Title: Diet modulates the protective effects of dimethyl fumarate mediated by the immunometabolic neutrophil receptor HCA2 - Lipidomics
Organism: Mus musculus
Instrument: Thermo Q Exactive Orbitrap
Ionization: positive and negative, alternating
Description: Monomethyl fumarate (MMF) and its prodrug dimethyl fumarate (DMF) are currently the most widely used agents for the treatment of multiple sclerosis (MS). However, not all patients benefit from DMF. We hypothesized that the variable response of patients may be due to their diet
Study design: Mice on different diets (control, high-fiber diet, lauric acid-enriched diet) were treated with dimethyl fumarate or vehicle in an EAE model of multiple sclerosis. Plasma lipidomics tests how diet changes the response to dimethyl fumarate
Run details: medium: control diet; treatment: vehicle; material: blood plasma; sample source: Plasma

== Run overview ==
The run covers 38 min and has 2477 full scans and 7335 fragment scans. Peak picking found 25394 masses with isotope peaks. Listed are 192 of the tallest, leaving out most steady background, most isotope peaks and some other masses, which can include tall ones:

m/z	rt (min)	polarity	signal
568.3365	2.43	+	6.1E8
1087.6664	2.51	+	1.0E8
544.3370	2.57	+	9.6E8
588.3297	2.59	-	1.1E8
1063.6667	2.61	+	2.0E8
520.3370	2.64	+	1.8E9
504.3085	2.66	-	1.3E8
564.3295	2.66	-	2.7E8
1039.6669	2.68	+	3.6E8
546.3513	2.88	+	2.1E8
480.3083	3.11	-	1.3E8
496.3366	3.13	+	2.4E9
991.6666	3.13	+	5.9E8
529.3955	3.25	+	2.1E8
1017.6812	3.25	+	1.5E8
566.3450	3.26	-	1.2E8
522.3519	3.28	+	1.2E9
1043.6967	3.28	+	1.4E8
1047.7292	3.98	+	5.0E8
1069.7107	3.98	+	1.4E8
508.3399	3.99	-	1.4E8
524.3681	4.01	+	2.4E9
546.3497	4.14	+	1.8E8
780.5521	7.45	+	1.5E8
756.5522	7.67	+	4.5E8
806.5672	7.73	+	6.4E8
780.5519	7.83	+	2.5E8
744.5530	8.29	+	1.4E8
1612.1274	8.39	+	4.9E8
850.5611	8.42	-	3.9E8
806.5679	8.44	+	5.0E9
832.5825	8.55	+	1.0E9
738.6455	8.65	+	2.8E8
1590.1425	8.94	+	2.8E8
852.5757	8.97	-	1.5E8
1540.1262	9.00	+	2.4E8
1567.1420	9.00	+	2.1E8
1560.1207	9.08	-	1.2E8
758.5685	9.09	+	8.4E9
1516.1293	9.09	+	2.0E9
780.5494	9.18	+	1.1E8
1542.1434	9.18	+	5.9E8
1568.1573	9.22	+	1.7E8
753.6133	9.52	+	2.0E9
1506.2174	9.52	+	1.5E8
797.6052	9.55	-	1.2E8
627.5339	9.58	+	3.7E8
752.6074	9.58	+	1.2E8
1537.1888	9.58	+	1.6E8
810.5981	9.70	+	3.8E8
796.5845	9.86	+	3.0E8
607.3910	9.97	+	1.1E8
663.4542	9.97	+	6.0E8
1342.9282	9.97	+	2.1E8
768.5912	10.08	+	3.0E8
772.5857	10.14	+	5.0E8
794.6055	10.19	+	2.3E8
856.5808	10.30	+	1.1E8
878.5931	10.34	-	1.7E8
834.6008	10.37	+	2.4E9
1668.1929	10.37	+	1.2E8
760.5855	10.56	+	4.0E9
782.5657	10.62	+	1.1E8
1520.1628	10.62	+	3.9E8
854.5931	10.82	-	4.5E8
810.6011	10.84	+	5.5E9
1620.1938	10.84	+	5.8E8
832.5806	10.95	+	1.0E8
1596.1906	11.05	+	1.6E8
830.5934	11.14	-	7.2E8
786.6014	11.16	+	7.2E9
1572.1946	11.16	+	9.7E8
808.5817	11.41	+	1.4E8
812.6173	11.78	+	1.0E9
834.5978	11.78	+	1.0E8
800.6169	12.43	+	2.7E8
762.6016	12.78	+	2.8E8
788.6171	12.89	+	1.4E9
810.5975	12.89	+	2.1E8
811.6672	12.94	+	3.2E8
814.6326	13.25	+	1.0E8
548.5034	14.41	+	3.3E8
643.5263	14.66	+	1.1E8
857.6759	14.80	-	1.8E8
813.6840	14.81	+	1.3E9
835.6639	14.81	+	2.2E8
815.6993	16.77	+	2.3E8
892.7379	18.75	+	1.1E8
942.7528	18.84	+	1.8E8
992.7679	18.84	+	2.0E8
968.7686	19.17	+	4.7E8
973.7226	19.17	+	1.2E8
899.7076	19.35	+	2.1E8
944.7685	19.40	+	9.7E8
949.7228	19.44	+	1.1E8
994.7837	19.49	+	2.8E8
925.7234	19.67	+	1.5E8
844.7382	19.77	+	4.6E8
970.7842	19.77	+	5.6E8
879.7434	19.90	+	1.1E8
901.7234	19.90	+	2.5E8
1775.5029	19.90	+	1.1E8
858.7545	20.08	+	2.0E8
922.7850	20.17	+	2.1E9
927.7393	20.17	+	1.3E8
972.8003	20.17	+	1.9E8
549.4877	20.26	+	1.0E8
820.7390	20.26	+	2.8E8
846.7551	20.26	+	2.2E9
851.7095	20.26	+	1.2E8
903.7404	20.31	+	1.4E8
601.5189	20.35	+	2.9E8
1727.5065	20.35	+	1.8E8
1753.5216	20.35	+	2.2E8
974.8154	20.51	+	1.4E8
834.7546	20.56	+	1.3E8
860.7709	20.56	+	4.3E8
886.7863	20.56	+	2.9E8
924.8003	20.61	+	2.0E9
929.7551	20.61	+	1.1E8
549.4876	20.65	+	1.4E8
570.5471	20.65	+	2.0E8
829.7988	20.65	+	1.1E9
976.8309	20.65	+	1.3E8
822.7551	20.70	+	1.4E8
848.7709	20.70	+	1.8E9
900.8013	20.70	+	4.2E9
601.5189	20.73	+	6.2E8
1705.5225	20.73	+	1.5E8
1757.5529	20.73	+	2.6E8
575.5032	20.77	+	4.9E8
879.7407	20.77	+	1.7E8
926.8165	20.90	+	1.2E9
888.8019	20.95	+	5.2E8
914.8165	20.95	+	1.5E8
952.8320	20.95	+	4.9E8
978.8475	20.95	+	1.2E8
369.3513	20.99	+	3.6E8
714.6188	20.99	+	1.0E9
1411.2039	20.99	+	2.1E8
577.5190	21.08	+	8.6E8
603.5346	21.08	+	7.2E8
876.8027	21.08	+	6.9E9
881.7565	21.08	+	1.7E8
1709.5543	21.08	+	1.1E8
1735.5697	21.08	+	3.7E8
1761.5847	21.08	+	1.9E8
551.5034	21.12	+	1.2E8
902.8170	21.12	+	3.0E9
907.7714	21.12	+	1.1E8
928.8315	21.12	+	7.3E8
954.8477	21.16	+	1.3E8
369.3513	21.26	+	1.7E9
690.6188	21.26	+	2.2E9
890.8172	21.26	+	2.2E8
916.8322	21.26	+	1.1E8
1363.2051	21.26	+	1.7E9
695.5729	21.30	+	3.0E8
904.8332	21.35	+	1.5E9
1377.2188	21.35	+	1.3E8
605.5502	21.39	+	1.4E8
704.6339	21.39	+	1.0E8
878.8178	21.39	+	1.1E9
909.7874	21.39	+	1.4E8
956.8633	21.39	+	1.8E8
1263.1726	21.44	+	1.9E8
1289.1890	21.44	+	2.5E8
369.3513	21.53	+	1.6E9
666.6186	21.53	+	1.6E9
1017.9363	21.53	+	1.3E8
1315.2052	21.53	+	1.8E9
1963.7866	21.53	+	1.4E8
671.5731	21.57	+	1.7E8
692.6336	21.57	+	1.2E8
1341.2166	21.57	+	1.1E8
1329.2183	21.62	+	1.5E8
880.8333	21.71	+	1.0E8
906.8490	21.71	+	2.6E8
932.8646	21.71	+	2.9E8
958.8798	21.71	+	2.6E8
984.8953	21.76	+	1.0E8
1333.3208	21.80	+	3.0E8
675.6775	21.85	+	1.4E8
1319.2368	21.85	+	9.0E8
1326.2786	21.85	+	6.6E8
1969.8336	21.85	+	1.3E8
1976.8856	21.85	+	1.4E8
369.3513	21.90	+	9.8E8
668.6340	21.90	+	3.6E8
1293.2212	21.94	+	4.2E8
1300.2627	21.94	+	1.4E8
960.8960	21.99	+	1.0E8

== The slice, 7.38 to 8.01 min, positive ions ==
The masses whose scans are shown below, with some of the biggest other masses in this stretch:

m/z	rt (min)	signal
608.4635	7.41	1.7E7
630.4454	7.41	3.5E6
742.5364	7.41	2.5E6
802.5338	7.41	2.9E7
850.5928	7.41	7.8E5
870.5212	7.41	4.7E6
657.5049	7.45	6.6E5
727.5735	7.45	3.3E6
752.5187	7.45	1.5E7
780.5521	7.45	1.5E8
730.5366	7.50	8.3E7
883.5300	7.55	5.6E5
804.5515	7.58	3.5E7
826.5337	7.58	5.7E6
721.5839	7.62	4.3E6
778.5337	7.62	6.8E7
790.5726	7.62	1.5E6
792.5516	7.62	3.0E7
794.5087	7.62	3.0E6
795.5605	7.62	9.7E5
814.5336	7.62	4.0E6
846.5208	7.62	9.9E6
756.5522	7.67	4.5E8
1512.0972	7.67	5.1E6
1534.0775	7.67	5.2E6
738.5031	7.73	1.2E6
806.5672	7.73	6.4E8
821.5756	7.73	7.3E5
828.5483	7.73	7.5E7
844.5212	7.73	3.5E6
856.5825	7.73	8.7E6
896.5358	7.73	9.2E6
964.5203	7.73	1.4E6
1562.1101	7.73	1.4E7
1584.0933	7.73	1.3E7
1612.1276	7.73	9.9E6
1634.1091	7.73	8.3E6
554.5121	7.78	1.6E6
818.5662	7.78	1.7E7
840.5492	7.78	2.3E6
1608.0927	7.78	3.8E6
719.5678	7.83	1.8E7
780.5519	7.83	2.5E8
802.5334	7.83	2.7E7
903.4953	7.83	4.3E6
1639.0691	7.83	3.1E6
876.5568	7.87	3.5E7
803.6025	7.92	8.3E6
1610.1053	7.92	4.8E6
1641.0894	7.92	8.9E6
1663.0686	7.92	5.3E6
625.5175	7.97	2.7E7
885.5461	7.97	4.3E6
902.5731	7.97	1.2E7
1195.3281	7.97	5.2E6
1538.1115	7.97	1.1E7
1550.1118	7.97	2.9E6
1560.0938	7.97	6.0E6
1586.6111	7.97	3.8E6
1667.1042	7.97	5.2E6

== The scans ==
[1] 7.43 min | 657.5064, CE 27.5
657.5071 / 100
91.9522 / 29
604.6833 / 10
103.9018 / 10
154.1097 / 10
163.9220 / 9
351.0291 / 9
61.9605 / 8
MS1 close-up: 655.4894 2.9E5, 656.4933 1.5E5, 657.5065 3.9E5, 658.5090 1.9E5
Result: Likely inorganic or metal-containing ion.

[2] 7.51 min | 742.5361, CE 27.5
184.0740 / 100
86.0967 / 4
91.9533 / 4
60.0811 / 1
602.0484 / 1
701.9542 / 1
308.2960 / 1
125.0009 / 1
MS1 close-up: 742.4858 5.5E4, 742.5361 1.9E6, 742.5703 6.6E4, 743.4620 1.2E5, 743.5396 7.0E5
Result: The ion is C41H77NO8P+. Class: Glycerophospholipids.
Assigned peaks: 184.0740: C5H15NO4P+

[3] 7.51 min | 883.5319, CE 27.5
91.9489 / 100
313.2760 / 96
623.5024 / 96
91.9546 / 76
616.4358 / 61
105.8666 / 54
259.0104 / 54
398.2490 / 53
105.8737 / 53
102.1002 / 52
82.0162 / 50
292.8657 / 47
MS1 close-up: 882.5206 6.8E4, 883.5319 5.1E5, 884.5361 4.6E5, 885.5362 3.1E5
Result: Tentative composition C47H80O13P+. Much of the strong signal is not assigned to this ion.

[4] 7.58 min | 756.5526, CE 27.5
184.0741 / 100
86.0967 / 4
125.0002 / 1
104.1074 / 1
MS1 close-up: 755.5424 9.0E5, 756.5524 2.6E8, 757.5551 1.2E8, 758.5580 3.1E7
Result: C42H79NO8P+; most likely C42H78NO8P as [M+H]+. No structure assigned. Class: Glycerophospholipids.
Assigned peaks: 184.0741: C5H15NO4P+

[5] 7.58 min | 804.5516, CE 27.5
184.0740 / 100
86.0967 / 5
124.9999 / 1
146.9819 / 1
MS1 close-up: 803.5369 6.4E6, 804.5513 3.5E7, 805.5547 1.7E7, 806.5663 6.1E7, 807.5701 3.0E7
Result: Lipid PC 38:7 (C46H78NO8P, [M+H]+); chains and positions are not fixed.
Assigned peaks: 86.0967: C5H12N+ | 184.0740: C5H15NO4P+

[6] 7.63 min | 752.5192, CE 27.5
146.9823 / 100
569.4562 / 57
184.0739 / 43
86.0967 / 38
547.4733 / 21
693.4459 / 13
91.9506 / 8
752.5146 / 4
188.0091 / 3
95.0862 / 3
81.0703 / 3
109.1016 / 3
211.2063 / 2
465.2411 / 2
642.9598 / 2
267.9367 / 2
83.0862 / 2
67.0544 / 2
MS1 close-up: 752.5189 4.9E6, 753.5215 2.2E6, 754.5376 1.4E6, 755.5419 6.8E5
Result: C40H76NNaO8P+; most likely C40H76NO8P as [M+Na]+. No structure assigned. Class: Glycerophospholipids.
Assigned peaks: 86.0967: C5H12N+ | 146.9823: C2H5NaO4P+ | 693.4459: C37H67NaO8P+ (C3H9N lost) | 752.5146: C40H76NNaO8P+ (precursor)

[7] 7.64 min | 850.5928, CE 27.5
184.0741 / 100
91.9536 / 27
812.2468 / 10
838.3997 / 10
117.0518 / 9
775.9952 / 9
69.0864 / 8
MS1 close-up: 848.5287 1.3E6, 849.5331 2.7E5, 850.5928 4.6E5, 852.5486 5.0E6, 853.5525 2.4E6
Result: Probably PC 40:6;O, C48H84NO9P, as [M+H]+.
Assigned peaks: 184.0741: C5H15NO4P+

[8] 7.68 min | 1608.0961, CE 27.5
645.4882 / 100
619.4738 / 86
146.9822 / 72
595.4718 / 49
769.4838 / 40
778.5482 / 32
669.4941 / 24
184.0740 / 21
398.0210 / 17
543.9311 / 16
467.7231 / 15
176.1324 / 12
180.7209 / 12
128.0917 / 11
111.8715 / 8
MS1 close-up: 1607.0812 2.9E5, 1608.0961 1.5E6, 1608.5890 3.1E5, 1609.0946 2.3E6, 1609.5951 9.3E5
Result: Tentative composition C92H157N2O16P2+. This ion alone may not settle the call. Much of the strong signal is not assigned to this ion.

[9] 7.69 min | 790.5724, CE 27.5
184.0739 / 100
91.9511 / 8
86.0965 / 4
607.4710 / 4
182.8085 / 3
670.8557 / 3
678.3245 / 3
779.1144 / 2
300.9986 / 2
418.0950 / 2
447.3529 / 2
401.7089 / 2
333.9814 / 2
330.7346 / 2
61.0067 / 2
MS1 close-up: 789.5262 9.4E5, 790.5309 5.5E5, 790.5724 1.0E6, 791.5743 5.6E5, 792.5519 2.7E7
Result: Level 3: PC O-38:7 | C46H80NO7P | [M+H]+.
Assigned peaks: 86.0965: C5H12N+ | 184.0739: C5H15NO4P+

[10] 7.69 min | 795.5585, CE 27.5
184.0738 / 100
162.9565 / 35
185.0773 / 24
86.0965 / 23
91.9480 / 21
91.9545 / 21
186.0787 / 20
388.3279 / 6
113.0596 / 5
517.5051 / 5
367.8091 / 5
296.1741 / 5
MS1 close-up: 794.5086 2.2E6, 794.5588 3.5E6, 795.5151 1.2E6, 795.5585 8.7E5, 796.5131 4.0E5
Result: Tentative composition C42H81N2NaO8P+. This ion alone may not settle the call. The spectrum may be mixed.
Assigned peaks: 86.0965: C5H12N+ | 113.0596: C6H9O2+ | 517.5051: C32H66N2NaO+

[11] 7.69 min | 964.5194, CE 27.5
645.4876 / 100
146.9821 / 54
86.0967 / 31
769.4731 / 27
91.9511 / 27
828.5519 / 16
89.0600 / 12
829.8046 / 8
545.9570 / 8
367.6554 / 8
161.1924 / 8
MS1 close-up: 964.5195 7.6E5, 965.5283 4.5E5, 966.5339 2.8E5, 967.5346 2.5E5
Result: Fragments with one fitting formula: 89.0600 C4H9O2+, 86.0967 C5H12N+. Often a marker: 86.0967 (leucine or isoleucine immonium); isomers are possible. Formula: undetermined. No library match.

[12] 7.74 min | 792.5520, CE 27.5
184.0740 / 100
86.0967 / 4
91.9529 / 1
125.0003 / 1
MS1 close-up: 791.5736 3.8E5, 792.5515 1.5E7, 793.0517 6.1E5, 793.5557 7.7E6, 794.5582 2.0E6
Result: Tentative composition C45H79NO8P+.
Assigned peaks: 86.0967: C5H12N+ | 184.0740: C5H15NO4P+

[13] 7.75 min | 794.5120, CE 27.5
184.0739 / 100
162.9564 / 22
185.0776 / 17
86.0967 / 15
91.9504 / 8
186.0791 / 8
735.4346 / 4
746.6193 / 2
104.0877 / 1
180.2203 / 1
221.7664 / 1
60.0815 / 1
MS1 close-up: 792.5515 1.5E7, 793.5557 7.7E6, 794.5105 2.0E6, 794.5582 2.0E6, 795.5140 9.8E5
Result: Comes out with scan 4, and together they fit one molecule, C42H78NO8P, as [M+H]+ there and [M+K]+ here. [M+K]+ of C42H78NO8P; a weak lead is PE-NMe(16:0/20:3(8Z,11Z,14Z)), CCCCCC=CCC=CCC=CCCCCCCC(=O)OC(COC(=O)CCCCCCCCCCCCCCC)COP(=O)(O)OCCNC or something close to it. This ion alone may not settle the call. The spectrum may be mixed.
Assigned peaks: 86.0967: C5H12N+ | 162.9564: C2H5KO4P+ | 735.4346: C39H69KO8P+ (C3H9N lost)

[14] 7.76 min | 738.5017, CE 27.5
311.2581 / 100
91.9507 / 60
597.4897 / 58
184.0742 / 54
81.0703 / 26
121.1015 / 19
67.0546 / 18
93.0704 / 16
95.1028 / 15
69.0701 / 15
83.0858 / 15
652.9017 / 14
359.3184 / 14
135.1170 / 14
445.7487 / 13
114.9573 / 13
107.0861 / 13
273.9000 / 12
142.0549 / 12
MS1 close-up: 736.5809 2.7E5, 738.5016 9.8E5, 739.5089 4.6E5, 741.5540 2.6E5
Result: Tentative composition C41H73NO8P+. Class: Glycerophospholipids.
Assigned peaks: 67.0546: C5H7+ | 69.0701: C5H9+ | 81.0703: C6H9+ | 83.0858: C6H11+ | 93.0704: C7H9+ | 107.0861: C8H11+ | 114.9573: C3O3P+ | 121.1015: C9H13+ | 135.1170: C10H15+ | 184.0742: C5H15NO4P+ | 311.2581: C19H35O3+ | 359.3184: C21H43O4+ | 597.4897: C39H65O4+

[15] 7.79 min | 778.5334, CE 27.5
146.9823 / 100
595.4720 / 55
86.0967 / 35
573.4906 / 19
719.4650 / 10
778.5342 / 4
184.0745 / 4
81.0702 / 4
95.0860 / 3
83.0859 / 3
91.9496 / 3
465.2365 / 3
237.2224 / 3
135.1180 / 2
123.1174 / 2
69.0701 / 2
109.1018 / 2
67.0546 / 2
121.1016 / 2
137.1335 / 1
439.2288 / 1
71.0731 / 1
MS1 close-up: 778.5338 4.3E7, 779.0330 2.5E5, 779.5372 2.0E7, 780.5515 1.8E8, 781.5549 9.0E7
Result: Appears at about the same time as scan 13, and together they fit one molecule, C42H78NO8P, as [M+K]+ there and [M+Na]+ here. That would make the ion C42H78NNaO8P+.
Assigned peaks: 86.0967: C5H12N+ | 146.9823: C2H5NaO4P+ | 719.4650: C39H69NaO8P+ (C3H9N lost) | 778.5342: C42H78NNaO8P+ (precursor)

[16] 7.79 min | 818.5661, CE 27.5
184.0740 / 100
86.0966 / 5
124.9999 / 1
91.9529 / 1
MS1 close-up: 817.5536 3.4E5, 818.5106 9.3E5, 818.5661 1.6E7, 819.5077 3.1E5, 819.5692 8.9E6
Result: C47H81NO8P+; most likely C47H80NO8P as [M+H]+. No structure assigned. Class: Glycerophospholipids.
Assigned peaks: 86.0966: C5H12N+ | 184.0740: C5H15NO4P+

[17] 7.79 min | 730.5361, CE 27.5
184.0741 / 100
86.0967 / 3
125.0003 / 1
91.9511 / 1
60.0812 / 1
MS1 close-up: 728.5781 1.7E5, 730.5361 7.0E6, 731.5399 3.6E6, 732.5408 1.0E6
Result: Comes out with scan 6, and the two masses fit one molecule, C40H76NO8P, as [M+Na]+ there and [M+H]+ here. PC 32:2, C40H76NO8P, [M+H]+; phosphatidylcholine by its class-specific fragments. Sum composition; the individual chains are not resolved.
Assigned peaks: 184.0741: C5H15NO4P+

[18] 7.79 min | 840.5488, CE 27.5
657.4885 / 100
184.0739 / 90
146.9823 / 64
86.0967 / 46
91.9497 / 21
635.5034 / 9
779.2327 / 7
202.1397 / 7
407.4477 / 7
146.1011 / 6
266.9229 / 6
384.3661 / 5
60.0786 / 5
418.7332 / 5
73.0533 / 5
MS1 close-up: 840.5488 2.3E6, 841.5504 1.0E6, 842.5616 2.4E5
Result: Elutes with scan 16, and together they fit one molecule, C47H80NO8P, as [M+H]+ there and [M+Na]+ here. That would make the ion C47H80NNaO8P+.
Assigned peaks: 86.0967: C5H12N+ | 146.9823: C2H5NaO4P+ | 384.3661: C27H46N+

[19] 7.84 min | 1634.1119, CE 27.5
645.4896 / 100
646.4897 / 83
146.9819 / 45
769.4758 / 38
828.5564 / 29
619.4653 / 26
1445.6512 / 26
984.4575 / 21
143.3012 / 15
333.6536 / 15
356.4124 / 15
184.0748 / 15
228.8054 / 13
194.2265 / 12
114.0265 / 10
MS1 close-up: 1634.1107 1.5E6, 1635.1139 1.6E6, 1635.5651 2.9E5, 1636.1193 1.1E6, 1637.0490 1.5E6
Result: Tentative composition C92H160N2NaO16P2+. This ion alone may not settle the call. Much of the strong signal is not assigned to this ion.

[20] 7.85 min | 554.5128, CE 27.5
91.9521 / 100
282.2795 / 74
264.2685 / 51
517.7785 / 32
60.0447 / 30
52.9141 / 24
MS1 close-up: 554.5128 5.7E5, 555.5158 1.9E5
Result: Tentative composition C34H68NO4+. Much of the strong signal is not assigned to this ion.

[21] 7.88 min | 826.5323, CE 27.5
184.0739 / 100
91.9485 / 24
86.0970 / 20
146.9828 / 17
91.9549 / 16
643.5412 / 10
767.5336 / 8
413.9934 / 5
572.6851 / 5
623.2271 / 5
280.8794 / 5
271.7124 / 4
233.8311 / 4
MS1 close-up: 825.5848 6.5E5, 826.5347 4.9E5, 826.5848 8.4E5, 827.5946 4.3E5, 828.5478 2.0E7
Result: This mass peaks at the same time as that of scan 5, and together they fit one molecule, C46H78NO8P, as [M+H]+ there and [M+Na]+ here. The ion is then C46H78NNaO8P+.
Assigned peaks: 86.0970: C5H12N+ | 146.9828: C2H5NaO4P+

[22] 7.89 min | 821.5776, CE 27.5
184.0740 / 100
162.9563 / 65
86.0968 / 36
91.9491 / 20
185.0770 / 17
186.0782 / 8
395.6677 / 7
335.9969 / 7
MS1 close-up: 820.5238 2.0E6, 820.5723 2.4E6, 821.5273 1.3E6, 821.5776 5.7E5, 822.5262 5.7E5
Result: C46H82N2O8P+; most likely C46H78NO8P as [M+NH4]+. No structure assigned. Class: Glycerophospholipids. The spectrum may be mixed.
Assigned peaks: 86.0968: C5H12N+ | 184.0740: C5H15NO4P+

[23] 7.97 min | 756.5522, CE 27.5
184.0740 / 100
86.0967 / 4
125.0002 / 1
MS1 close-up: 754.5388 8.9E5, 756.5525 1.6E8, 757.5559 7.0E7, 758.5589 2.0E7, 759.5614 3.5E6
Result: This mass peaks at the same time as that of scan 13, and the two masses fit one molecule, C42H78NO8P, as [M+K]+ there and [M+H]+ here. The ion is then C42H79NO8P+.
Assigned peaks: 184.0740: C5H15NO4P+

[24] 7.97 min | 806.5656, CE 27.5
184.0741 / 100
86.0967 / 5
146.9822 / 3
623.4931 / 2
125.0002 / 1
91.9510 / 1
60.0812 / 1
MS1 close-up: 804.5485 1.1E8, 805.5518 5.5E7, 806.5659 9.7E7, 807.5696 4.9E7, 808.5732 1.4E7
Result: Lipid PC 38:6 (C46H80NO8P, [M+H]+); chains and positions are not fixed.
Assigned peaks: 86.0967: C5H12N+ | 184.0741: C5H15NO4P+

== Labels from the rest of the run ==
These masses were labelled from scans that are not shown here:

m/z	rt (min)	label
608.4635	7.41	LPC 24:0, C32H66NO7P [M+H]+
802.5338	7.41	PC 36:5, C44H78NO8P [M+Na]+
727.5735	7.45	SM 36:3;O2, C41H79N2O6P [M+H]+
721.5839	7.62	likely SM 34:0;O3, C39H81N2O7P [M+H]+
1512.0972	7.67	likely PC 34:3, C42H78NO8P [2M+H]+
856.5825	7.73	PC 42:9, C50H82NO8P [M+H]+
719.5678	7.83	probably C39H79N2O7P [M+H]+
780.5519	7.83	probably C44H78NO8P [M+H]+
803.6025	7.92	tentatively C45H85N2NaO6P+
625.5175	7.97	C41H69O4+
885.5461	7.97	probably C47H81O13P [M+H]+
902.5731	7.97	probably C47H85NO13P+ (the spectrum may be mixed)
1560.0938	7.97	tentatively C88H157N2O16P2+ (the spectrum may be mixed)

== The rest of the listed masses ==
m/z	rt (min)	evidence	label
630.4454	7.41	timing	probably [M+Na]+ of the molecule that gives 608.4635 (LPC 24:0)
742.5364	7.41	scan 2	C41H77NO8P+
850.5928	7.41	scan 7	likely PC 40:6;O, C48H84NO9P [M+H]+
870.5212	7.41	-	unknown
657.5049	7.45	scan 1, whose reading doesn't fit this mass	unknown
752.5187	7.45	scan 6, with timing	probably [M+Na]+ of the molecule that gives 730.5366 (PC 32:2)
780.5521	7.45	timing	probably [M+H]+ of the molecule that gives 802.5338 (PC 36:5)
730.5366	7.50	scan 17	PC 32:2, C40H76NO8P [M+H]+
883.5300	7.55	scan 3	tentatively C47H80O13P+ (the spectrum may be mixed)
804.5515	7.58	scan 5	PC 38:7, C46H78NO8P [M+H]+
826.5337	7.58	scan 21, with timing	probably [M+Na]+ of the molecule that gives 804.5515 (PC 38:7)
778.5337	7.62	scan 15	probably C42H78NO8P [M+Na]+
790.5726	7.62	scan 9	PC O-38:7, C46H80NO7P [M+H]+
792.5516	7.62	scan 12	tentatively C45H79NO8P+
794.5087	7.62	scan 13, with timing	probably [M+K]+ of the molecule that gives 1512.0972 (likely PC 34:3)
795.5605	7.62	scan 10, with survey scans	probably an isotope peak of 792.5516, and not the ion that its scan alone suggests
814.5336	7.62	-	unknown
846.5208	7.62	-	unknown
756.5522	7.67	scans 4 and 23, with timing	probably [M+H]+ of the molecule that gives 1512.0972 (likely PC 34:3)
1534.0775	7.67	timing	probably [2M+Na]+ of the molecule that gives 1512.0972 (likely PC 34:3)
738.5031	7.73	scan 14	tentatively C41H73NO8P+
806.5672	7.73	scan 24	PC 38:6, C46H80NO8P [M+H]+
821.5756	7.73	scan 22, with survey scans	probably an isotope peak of 818.5662, and not the ion that its scan alone suggests
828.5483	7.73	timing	probably [M+Na]+ of the molecule that gives 806.5672 (PC 38:6)
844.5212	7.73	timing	probably [M+K]+ of the molecule that gives 806.5672 (PC 38:6)
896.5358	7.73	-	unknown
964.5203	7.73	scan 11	unknown
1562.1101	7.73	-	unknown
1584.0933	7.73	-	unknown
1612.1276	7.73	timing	probably [2M+H]+ of the molecule that gives 806.5672 (PC 38:6)
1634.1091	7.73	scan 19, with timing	probably [2M+Na]+ of the molecule that gives 806.5672 (PC 38:6)
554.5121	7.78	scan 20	tentatively C34H68NO4+ (the spectrum may be mixed)
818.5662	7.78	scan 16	probably C47H80NO8P [M+H]+
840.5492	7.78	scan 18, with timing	probably [M+Na]+ of the molecule that gives 818.5662 (C47H80NO8P)
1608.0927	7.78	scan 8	tentatively C92H157N2O16P2+ (the spectrum may be mixed)
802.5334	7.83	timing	probably [M+Na]+ of the molecule that gives 780.5519 (C44H78NO8P)
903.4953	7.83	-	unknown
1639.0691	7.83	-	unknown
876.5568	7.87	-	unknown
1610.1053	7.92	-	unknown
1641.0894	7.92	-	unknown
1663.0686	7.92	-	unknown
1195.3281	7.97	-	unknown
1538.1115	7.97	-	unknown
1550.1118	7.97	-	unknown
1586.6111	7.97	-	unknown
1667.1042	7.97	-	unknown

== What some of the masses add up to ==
- At 7.41 min, 2 masses probably come from one molecule, PC 36:5 (C44H78NO8P): 802.5338 [M+Na]+ and 780.5521 [M+H]+.
- At 7.41 min, 2 masses probably come from one molecule, LPC 24:0 (C32H66NO7P): 608.4635 [M+H]+ and 630.4454 [M+Na]+.
- At 7.50 min, 2 masses probably come from one molecule, PC 32:2 (C40H76NO8P): 730.5366 [M+H]+ and 752.5187 [M+Na]+.
- At 7.58 min, 2 masses probably come from one molecule, PC 38:7 (C46H78NO8P): 804.5515 [M+H]+ and 826.5337 [M+Na]+.
- At 7.67 min, 4 masses probably come from one molecule, likely PC 34:3 (C42H78NO8P): 1512.0972 [2M+H]+, 756.5522 [M+H]+, 794.5087 [M+K]+ and 1534.0775 [2M+Na]+.
- At 7.73 min, 5 masses probably come from one molecule, PC 38:6 (C46H80NO8P): 806.5672 [M+H]+, 828.5483 [M+Na]+, 844.5212 [M+K]+, 1612.1276 [2M+H]+ and 1634.1091 [2M+Na]+.
- At 7.78 min, 2 masses probably come from one molecule, C47H80NO8P: 818.5662 [M+H]+ and 840.5492 [M+Na]+.
- At 7.83 min, 2 masses probably come from one molecule, C44H78NO8P: 780.5519 [M+H]+ and 802.5334 [M+Na]+.